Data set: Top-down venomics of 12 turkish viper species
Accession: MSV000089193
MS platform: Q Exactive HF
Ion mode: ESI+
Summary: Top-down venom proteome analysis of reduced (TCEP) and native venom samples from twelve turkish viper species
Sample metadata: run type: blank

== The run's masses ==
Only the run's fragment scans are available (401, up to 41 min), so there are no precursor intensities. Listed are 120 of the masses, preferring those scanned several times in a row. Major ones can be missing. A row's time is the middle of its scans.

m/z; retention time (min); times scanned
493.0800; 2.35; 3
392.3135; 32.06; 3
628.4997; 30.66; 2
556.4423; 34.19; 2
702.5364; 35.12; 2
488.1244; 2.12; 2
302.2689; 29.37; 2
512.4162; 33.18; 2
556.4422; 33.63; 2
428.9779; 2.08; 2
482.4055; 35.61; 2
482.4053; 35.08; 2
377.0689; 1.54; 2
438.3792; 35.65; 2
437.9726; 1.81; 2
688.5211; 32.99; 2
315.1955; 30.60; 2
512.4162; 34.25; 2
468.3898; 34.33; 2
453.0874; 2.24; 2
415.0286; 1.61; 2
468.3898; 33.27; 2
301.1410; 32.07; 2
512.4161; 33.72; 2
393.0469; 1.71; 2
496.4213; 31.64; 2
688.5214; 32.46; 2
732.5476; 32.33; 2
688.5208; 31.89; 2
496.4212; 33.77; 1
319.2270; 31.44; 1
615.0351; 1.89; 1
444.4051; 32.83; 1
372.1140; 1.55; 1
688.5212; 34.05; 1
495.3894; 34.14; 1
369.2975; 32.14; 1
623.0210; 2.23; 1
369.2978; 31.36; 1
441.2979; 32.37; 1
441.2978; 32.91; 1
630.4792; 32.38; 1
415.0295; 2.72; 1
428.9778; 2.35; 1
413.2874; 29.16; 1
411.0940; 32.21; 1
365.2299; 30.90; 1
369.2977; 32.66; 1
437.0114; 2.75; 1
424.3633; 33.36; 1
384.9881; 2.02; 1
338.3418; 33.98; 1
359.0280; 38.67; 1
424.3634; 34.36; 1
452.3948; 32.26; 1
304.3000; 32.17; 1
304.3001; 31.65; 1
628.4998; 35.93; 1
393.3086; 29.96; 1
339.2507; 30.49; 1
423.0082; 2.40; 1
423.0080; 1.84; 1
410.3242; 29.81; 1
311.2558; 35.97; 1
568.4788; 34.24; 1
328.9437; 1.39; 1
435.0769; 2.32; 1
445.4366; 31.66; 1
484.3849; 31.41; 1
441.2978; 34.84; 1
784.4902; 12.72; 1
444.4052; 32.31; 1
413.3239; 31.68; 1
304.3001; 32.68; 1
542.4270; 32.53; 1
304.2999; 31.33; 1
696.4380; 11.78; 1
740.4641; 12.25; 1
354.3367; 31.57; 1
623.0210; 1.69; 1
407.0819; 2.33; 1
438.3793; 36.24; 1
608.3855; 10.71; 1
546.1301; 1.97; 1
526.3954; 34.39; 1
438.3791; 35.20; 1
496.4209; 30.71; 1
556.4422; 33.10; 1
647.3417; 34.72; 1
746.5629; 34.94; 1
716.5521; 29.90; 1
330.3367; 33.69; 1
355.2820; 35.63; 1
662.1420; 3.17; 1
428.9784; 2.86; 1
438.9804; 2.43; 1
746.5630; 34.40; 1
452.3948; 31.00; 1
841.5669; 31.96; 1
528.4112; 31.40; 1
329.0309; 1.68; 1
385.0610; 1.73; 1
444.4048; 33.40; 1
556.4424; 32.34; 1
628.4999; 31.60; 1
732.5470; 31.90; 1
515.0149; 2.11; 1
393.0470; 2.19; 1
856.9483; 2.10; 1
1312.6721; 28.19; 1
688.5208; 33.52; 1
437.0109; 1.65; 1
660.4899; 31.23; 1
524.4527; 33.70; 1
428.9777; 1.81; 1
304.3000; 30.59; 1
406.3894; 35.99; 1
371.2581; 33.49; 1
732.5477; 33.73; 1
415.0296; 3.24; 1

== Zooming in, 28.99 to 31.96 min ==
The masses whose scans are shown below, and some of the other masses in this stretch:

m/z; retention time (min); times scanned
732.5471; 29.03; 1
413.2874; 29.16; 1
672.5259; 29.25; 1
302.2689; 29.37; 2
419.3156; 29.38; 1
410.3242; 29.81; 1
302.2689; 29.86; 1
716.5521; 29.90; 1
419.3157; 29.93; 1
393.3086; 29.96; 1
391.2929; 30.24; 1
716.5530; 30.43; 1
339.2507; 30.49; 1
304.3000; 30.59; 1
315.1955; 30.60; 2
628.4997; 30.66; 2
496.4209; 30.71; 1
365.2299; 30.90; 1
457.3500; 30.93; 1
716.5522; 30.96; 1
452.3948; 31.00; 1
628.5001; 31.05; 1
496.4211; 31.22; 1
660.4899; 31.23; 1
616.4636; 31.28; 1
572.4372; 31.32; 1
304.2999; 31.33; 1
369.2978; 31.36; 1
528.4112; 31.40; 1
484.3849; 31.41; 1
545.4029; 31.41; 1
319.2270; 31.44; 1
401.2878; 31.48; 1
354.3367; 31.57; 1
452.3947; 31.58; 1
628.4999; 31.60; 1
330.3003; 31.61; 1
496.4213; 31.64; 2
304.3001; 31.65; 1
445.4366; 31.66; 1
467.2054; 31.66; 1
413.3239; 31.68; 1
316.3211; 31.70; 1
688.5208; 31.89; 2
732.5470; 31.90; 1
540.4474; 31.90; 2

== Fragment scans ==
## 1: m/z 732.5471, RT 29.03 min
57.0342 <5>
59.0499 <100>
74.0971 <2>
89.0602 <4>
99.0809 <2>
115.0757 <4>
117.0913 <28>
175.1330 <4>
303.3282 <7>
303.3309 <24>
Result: C36H74O13, seen as [M+NH4]+; assigned to PPG (12), CC(O)COC(C)COC(C)COC(C)COC(C)COC(C)COC(C)COC(C)COC(C)COC(C)COC(C)COC(C)CO.
Structure candidates for C36H74O13 [M+NH4]+, most likely first:
PPG (12), CC(O)COC(C)COC(C)COC(C)COC(C)COC(C)COC(C)COC(C)COC(C)COC(C)COC(C)COC(C)CO (90%)
other (10%)
Peak assignments:
57.0342 = C3H5O+
59.0499 = C3H7O+
89.0602 = C4H9O2+ (piece *COC(C)CO)
117.0913 = C6H13O2+

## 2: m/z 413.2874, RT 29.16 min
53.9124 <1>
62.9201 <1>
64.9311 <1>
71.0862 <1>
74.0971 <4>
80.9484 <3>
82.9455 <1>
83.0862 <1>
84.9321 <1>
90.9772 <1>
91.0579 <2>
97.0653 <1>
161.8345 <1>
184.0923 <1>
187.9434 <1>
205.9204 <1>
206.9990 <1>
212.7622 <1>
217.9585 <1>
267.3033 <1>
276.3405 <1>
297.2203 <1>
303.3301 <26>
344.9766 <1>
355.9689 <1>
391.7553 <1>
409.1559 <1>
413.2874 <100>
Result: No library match. No confident formula. Low-mass fragments fit 74.0971 C4H12N+, 71.0862 C5H11+.

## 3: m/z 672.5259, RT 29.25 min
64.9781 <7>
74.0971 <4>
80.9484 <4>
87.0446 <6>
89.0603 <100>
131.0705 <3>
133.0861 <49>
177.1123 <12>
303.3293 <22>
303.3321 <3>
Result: Likely CCCCCCCCCCCCCCOCCOCCOCCOCCOCCOCCOCCOCCOCCOCCO or a close isomer (C34H70O11, [M+NH4]+).
Peak assignments:
87.0446 = C4H7O2+
89.0603 = C4H9O2+

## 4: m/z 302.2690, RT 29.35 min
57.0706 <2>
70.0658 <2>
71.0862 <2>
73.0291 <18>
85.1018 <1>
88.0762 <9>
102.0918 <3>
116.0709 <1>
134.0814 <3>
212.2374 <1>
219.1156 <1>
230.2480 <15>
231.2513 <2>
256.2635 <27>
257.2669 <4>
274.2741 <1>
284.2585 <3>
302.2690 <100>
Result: C17H36NO3+; most likely C17H35NO3 as [M+H]+. No structure assigned.
Peak assignments:
57.0706 = C4H9+
70.0658 = C4H8N+
71.0862 = C5H11+
73.0291 = C3H5O2+
88.0762 = C4H10NO+
102.0918 = C5H12NO+
134.0814 = C5H12NO3+ (loss of C12H24)
212.2374 = C14H30N+ (loss of C3H6O3)
230.2480 = C14H32NO+ (loss of C3H4O2)
256.2635 = C16H34NO+ (loss of CH2O2)
284.2585 = C17H34NO2+ (loss of H2O)
302.2690 = C17H36NO3+ precursor

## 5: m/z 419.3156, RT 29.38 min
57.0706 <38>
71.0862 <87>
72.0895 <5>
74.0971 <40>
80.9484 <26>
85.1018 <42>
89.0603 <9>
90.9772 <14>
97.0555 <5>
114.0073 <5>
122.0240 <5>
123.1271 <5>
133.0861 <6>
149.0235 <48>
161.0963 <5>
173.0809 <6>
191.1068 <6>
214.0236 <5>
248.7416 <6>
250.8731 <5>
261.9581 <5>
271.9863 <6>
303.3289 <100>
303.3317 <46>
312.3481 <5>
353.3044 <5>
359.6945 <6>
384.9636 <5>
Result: C26H43O4+; most likely C26H42O4 as [M+H]+. No structure assigned.

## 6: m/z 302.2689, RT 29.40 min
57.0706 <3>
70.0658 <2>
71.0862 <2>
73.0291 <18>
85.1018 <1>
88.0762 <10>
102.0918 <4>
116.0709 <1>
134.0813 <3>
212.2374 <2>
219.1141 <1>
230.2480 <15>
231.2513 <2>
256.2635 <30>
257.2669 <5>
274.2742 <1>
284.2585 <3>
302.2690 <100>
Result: C17H36NO3+; most likely C17H35NO3 as [M+H]+. No structure assigned.
Peak assignments:
57.0706 = C4H9+
70.0658 = C4H8N+
71.0862 = C5H11+
73.0291 = C3H5O2+
88.0762 = C4H10NO+
102.0918 = C5H12NO+
134.0813 = C5H12NO3+ (loss of C12H24)
212.2374 = C14H30N+ (loss of C3H6O3)
230.2480 = C14H32NO+ (loss of C3H4O2)
256.2635 = C16H34NO+ (loss of CH2O2)
284.2585 = C17H34NO2+ (loss of H2O)
302.2690 = C17H36NO3+ precursor

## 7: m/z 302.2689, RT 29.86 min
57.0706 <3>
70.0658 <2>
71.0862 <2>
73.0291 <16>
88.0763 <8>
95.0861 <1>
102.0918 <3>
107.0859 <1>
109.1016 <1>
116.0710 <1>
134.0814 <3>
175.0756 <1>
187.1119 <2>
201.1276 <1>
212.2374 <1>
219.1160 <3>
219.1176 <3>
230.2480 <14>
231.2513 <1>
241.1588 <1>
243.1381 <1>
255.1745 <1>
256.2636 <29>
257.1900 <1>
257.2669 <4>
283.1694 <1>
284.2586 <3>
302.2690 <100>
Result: C17H36NO3+; most likely C17H35NO3 as [M+H]+. No structure assigned.
Peak assignments:
57.0706 = C4H9+
70.0658 = C4H8N+
71.0862 = C5H11+
73.0291 = C3H5O2+
88.0763 = C4H10NO+
95.0861 = C7H11+
102.0918 = C5H12NO+
134.0814 = C5H12NO3+ (loss of C12H24)
212.2374 = C14H30N+ (loss of C3H6O3)
230.2480 = C14H32NO+ (loss of C3H4O2)
256.2636 = C16H34NO+ (loss of CH2O2)
284.2586 = C17H34NO2+ (loss of H2O)
302.2690 = C17H36NO3+ precursor

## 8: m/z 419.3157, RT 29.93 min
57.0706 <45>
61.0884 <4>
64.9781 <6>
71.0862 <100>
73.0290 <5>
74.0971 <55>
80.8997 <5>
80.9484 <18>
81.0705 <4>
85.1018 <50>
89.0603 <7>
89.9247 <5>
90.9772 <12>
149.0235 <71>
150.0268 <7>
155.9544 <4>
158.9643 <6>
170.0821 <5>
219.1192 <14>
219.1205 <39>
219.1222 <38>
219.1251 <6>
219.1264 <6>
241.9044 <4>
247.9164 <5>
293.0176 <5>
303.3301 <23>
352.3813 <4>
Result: C26H43O4+; most likely C26H42O4 as [M+H]+. No structure assigned.
Structure candidates for C26H42O4 [M+H]+, most likely first:
Diisononyl phthalate, CC(C)CCCCCCOC(=O)c1ccccc1C(=O)OCCCCCCC(C)C (25%)
Maxacalcitol, C=C1C(=CC=C2CCCC3(C)C2CCC3C(C)OCCC(C)(C)O)CC(O)CC1O (18%)
Bis(3,5,5-trimethylhexyl) phthalate, CC(CCOC(=O)c1ccccc1C(=O)OCCC(C)CC(C)(C)C)CC(C)(C)C (7%)
CC(C)CCCCCCCOC(=O)c1ccccc1C(=O)OCCCCCC(C)C (5%)
bis(3,3,5-trimethylhexyl) benzene-1,2-dicarboxylate, CC(C)CC(C)(C)CCOC(=O)c1ccccc1C(=O)OCCC(C)(C)CC(C)C (3%)
other (42%)
Peak assignments:
57.0706 = C4H9+
71.0862 = C5H11+
73.0290 = C3H5O2+
81.0705 = C6H9+
85.1018 = C6H13+
149.0235 = C8H5O3+

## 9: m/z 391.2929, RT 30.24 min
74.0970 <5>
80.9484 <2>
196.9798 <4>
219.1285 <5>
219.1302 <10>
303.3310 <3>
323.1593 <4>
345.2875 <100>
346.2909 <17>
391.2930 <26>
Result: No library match. No confident formula. Mass differences fit CH2O2 to 345.2875. Low-mass fragments fit 74.0970 C4H12N+.

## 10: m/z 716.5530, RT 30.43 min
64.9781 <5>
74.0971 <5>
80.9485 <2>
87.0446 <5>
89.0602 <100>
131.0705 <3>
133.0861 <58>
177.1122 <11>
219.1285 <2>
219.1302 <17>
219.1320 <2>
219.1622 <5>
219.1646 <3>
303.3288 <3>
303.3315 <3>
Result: C36H78NO12+; most likely C36H74O12 as [M+NH4]+. No structure assigned. Likely class: Organooxygen compounds.
Peak assignments:
87.0446 = C4H7O2+
89.0602 = C4H9O2+

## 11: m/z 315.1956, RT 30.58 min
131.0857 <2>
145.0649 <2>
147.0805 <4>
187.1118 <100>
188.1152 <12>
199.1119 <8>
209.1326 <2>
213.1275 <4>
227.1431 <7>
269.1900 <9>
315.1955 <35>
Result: Level 2: 1,4a-dimethyl-9-oxo-7-propan-2-yl-3,4,10,10a-tetrahydro-2H-phenanthrene-1-carboxylic acid | C20H26O3 | [M+H]+ | C1CC(C)(C(=O)O)C2CC(=O)c3cc(C(C)C)ccc3C2(C)C1.
Peak assignments:
131.0857 = C10H11+ (loss of C10H16O3)
145.0649 = C10H9O+ (loss of C10H18O2)
147.0805 = C10H11O+ (loss of C10H16O2)
187.1118 = C13H15O+ (loss of C7H12O2)
199.1119 = C14H15O+ (loss of C6H12O2)
209.1326 = C16H17+ (loss of C4H10O3)
213.1275 = C15H17O+ (loss of C5H10O2)
227.1431 = C16H19O+ (loss of C4H8O2)
269.1900 = C19H25O+ (loss of CH2O2)
315.1955 = C20H27O3+ precursor

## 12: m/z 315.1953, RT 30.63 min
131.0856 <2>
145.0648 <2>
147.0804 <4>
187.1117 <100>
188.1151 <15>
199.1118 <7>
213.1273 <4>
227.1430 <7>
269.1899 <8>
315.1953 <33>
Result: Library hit: 1,4a-dimethyl-9-oxo-7-propan-2-yl-3,4,10,10a-tetrahydro-2H-phenanthrene-1-carboxylic acid; C20H26O3; [M+H]+; CC(C)c1ccc2c(c1)C(=O)CC1C(C)(C(=O)O)CCCC21C.
Peak assignments:
131.0856 = C10H11+ (loss of C10H16O3)
145.0648 = C10H9O+ (loss of C10H18O2)
147.0804 = C10H11O+ (loss of C10H16O2)
187.1117 = C13H15O+ (loss of C7H12O2)
199.1118 = C14H15O+ (loss of C6H12O2)
213.1273 = C15H17O+ (loss of C5H10O2)
227.1430 = C16H19O+ (loss of C4H8O2)
269.1899 = C19H25O+ (loss of CH2O2)
315.1953 = C20H27O3+ precursor

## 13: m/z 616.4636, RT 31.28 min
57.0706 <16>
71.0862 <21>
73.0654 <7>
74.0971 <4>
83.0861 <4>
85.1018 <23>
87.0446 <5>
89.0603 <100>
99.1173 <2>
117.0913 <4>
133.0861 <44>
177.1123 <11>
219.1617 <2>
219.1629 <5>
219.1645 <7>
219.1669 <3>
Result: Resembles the [M+NH4]+ spectrum of Polidocanol (CCCCCCCCCCCCOCCOCCOCCOCCOCCOCCOCCOCCOCCO, m/z 600.4681); the precursor differs by +O. Likely C30H62O11, observed as [M+NH4]+. Probably an extra oxygen (hydroxylated or oxidized form); the site is not known. The formula is firmer than the structure.
Peak assignments:
57.0706 = C4H9+
71.0862 = C5H11+
73.0654 = C4H9O+
83.0861 = C6H11+
85.1018 = C6H13+
87.0446 = C4H7O2+
89.0603 = C4H9O2+
99.1173 = C7H15+
117.0913 = C6H13O2+

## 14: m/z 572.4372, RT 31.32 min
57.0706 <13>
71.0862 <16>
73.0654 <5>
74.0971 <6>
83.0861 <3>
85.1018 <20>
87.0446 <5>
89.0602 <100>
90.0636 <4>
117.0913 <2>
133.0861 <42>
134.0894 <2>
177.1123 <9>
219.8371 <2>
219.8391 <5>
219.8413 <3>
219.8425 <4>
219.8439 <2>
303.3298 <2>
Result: Composition C28H62NO10+; not identified further.
Peak assignments:
57.0706 = C4H9+
71.0862 = C5H11+
73.0654 = C4H9O+
85.1018 = C6H13+
87.0446 = C4H7O2+
89.0602 = C4H9O2+

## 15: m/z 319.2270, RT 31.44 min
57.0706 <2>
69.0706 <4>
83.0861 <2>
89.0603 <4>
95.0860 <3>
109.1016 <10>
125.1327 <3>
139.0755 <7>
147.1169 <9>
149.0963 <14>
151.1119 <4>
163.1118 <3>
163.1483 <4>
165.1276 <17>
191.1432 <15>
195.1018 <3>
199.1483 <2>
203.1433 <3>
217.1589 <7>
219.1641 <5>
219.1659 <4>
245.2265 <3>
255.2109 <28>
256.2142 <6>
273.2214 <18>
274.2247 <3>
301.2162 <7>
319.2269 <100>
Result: Level 3: related to the [M+H-H2O]+ ion of 7-hydroxy-1,4a-dimethyl-9-oxo-7-propan-2-yl-2,3,4,4b,5,6,10,10a-octahydrophenanthrene-1-carboxylic acid, CC(C)C1(O)C=C2C(=O)CC3C(C)(C(=O)O)CCCC3(C)C2CC1, with +H2 (+2.0157 Da). Ion formula C20H31O3+. The link is tentative.
Peak assignments:
83.0861 = C6H11+
95.0860 = C7H11+
109.1016 = C8H13+
125.1327 = C9H17+ (loss of C11H14O3)
139.0755 = C8H11O2+ (loss of C12H20O)
147.1169 = C11H15+ (loss of C9H16O3)
149.0963 = C10H13O+ (loss of C10H18O2)
151.1119 = C10H15O+ (loss of C10H16O2)
163.1118 = C11H15O+ (loss of C9H16O2)
163.1483 = C12H19+ (loss of C8H12O3)
165.1276 = C11H17O+ (loss of C9H14O2)
191.1432 = C13H19O+ (loss of C7H12O2)
199.1483 = C15H19+ (loss of C5H12O3)
203.1433 = C14H19O+ (loss of C6H12O2)
217.1589 = C15H21O+ (loss of C5H10O2)
245.2265 = C18H29+ (loss of C2H2O3)
255.2109 = C19H27+ (loss of CH2O2 + H2O)
273.2214 = C19H29O+ (loss of CH2O2)
301.2162 = C20H29O2+ (loss of H2O)
319.2269 = C20H31O3+ precursor

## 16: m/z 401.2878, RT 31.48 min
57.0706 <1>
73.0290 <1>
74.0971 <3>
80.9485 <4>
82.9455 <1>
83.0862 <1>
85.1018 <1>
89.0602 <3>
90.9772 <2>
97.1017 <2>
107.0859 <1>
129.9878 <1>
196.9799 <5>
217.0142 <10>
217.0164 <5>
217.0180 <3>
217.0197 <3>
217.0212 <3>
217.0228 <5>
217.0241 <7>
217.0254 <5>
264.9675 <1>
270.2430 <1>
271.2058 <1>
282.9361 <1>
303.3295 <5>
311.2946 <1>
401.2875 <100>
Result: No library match. No confident formula. Low-mass fragments fit 107.0859 C8H11+, 97.1017 C7H13+, 89.0602 C4H9O2+, 85.1018 C6H13+, 83.0862 C6H11+, 74.0971 C4H12N+, 73.0290 C3H5O2+, 57.0706 C4H9+.

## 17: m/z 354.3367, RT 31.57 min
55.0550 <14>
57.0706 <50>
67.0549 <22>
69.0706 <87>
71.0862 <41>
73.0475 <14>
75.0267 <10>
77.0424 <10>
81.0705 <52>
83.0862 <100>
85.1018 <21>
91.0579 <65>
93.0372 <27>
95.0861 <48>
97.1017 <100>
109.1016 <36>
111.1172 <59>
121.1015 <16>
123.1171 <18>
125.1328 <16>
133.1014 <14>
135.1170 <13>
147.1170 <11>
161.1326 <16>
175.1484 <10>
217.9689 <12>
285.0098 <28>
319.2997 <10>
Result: Ion formula probably C22H44NO2+.
Peak assignments:
55.0550 = C4H7+
57.0706 = C4H9+
67.0549 = C5H7+
69.0706 = C5H9+
71.0862 = C5H11+
81.0705 = C6H9+
83.0862 = C6H11+
85.1018 = C6H13+
95.0861 = C7H11+
97.1017 = C7H13+
109.1016 = C8H13+
111.1172 = C8H15+
121.1015 = C9H13+
123.1171 = C9H15+
125.1328 = C9H17+
135.1170 = C10H15+
147.1170 = C11H15+
161.1326 = C12H17+
175.1484 = C13H19+
319.2997 = C22H39O+ (loss of H2O + NH3)

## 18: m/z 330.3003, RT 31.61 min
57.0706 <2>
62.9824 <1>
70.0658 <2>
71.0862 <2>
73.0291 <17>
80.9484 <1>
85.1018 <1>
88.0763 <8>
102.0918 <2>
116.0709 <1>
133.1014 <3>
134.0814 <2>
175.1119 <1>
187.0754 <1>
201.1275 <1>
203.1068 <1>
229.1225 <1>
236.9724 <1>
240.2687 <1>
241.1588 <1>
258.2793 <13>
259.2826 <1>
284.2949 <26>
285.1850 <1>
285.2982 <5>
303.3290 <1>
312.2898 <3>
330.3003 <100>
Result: Composition C19H40NO3+; not identified further.
Peak assignments:
57.0706 = C4H9+
70.0658 = C4H8N+
71.0862 = C5H11+
73.0291 = C3H5O2+
85.1018 = C6H13+
88.0763 = C4H10NO+
102.0918 = C5H12NO+
134.0814 = C5H12NO3+ (loss of C14H28)
240.2687 = C16H34N+ (loss of C3H6O3)
258.2793 = C16H36NO+ (loss of C3H4O2)
284.2949 = C18H38NO+ (loss of CH2O2)
312.2898 = C19H38NO2+ (loss of H2O)
330.3003 = C19H40NO3+ precursor

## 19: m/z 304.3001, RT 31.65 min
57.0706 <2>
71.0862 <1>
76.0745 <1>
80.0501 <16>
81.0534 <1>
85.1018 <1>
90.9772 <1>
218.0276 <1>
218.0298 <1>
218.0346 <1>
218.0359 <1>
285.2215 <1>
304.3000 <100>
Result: Cetylpyridinium, CCCCCCCCCCCCCCCC[n+]1ccccc1 or a close isomer (C21H38N, [M]+). Likely class: Pyridines and derivatives.
Peak assignments:
57.0706 = C4H9+
71.0862 = C5H11+
80.0501 = C5H6N+
85.1018 = C6H13+
304.3000 = C21H38N+ precursor

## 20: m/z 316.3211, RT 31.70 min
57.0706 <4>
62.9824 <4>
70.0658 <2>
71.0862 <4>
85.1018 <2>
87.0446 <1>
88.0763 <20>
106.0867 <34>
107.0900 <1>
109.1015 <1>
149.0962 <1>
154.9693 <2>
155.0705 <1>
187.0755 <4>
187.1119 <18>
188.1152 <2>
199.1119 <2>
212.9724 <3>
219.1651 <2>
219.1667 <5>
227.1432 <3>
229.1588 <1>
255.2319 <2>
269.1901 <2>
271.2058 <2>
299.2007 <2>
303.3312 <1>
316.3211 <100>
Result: Composition C19H42NO2+; not identified further.
Peak assignments:
57.0706 = C4H9+
71.0862 = C5H11+
85.1018 = C6H13+
316.3211 = C19H42NO2+ precursor

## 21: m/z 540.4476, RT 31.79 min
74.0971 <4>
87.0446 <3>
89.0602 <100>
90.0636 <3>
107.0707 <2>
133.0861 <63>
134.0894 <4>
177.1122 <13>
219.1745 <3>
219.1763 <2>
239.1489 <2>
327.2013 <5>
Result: C28H62NO8+; most likely C28H58O8 as [M+NH4]+. No structure assigned. Likely class: Organooxygen compounds.
Structure candidates for C28H58O8 [M+NH4]+, most likely first:
CCCCCCCCCCCCCCOCCOCCOCCOCCOCCOCCOCCO (25%)
CCCCCCCCCCCCC(C)OCCOCCOCCOCCOCCOCCOCCO (in silico) (8%)
other (67%)
Peak assignments:
327.2013 = C14H31O8+

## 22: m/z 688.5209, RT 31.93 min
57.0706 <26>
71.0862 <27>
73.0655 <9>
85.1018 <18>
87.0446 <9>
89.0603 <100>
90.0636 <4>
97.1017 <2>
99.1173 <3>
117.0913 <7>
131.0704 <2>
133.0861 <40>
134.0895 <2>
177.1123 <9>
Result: C34H74NO12+; most likely C34H70O12 as [M+NH4]+. No structure assigned.
Structure candidates for C34H70O12 [M+NH4]+, most likely first:
CCCCCCCCCCCCOCCOCCOCCOCCOCCOCCOCCOCCOCCOCCOCCO (52%)
other (48%)
Peak assignments:
57.0706 = C4H9+
71.0862 = C5H11+
73.0655 = C4H9O+
85.1018 = C6H13+
87.0446 = C4H7O2+
89.0603 = C4H9O2+
117.0913 = C6H13O2+

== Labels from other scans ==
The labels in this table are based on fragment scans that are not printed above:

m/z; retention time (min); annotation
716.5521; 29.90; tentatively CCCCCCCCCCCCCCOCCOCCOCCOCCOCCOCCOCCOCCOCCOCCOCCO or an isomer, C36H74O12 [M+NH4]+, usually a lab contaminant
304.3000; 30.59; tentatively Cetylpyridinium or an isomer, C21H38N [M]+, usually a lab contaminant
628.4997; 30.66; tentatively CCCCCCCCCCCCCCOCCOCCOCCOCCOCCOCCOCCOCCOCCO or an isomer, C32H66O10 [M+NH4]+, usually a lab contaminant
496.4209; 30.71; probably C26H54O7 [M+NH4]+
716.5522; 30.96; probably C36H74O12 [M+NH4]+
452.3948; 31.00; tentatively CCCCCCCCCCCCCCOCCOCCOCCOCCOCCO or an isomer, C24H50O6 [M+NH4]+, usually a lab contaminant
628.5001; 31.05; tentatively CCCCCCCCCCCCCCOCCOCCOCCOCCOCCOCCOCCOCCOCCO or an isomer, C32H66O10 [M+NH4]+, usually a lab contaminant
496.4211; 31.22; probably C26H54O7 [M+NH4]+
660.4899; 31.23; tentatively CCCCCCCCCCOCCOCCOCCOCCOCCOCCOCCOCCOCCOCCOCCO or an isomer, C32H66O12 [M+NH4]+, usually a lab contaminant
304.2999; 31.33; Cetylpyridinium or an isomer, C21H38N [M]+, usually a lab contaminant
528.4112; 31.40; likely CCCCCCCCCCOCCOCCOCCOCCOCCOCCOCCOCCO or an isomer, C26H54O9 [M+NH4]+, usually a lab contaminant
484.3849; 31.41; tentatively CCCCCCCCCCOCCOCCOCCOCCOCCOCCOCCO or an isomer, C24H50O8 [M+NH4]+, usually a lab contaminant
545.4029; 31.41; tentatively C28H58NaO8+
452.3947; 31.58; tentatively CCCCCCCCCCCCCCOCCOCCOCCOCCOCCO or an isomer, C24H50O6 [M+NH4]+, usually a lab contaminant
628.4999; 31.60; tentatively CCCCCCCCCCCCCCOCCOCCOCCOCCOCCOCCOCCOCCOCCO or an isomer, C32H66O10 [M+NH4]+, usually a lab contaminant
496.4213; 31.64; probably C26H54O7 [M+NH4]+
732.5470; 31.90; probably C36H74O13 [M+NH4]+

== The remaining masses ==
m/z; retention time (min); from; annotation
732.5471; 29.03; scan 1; PPG (12), C36H74O13 [M+NH4]+, usually a lab contaminant
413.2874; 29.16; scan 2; unlabelled
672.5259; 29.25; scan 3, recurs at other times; likely CCCCCCCCCCCCCCOCCOCCOCCOCCOCCOCCOCCOCCOCCOCCO or an isomer, C34H70O11 [M+NH4]+, usually a lab contaminant (perhaps background, or a peak's tail)
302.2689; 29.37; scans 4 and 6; probably C17H35NO3 [M+H]+
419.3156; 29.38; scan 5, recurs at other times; probably C26H42O4 [M+H]+ (perhaps background, or a peak's tail)
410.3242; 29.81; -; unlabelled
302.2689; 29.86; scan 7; probably C17H35NO3 [M+H]+
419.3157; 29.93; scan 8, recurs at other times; probably C26H42O4 [M+H]+ (perhaps background, or a peak's tail)
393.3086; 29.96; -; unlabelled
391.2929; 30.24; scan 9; unlabelled
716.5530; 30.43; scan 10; probably C36H74O12 [M+NH4]+
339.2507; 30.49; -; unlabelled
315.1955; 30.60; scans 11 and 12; putatively 1,4a-dimethyl-9-oxo-7-propan-2-yl-3,4,10,10a-tetrahydro-2H-phenanthrene-1-carboxylic acid, C20H26O3 [M+H]+
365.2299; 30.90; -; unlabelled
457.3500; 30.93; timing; probably [M+Na]+ of the molecule that gives 452.3948 (tentatively CCCCCCCCCCCCCCOCCOCCOCCOCCOCCO or an isomer), usually a lab contaminant
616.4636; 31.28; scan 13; probably C30H62O11 [M+NH4]+, in a PEG-type series, so probably a contaminant
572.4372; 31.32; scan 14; C28H62NO10+, in a PEG-type series, so probably a contaminant
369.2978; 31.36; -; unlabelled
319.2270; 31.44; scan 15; C20H31O3+
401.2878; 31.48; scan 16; unlabelled
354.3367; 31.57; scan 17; tentatively C22H44NO2+
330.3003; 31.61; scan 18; C19H40NO3+
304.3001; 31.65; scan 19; Cetylpyridinium or an isomer, C21H38N [M]+, usually a lab contaminant
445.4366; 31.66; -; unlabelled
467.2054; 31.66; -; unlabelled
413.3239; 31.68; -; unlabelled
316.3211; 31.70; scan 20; C19H42NO2+
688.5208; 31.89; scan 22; probably C34H70O12 [M+NH4]+
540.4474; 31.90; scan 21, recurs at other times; probably C28H58O8 [M+NH4]+ (perhaps background, or a peak's tail)

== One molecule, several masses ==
- At 31.00 min, 2 masses probably come from one molecule, tentatively CCCCCCCCCCCCCCOCCOCCOCCOCCOCCO or an isomer (C24H50O6), usually a lab contaminant: 452.3948 [M+NH4]+ and 457.3500 [M+Na]+.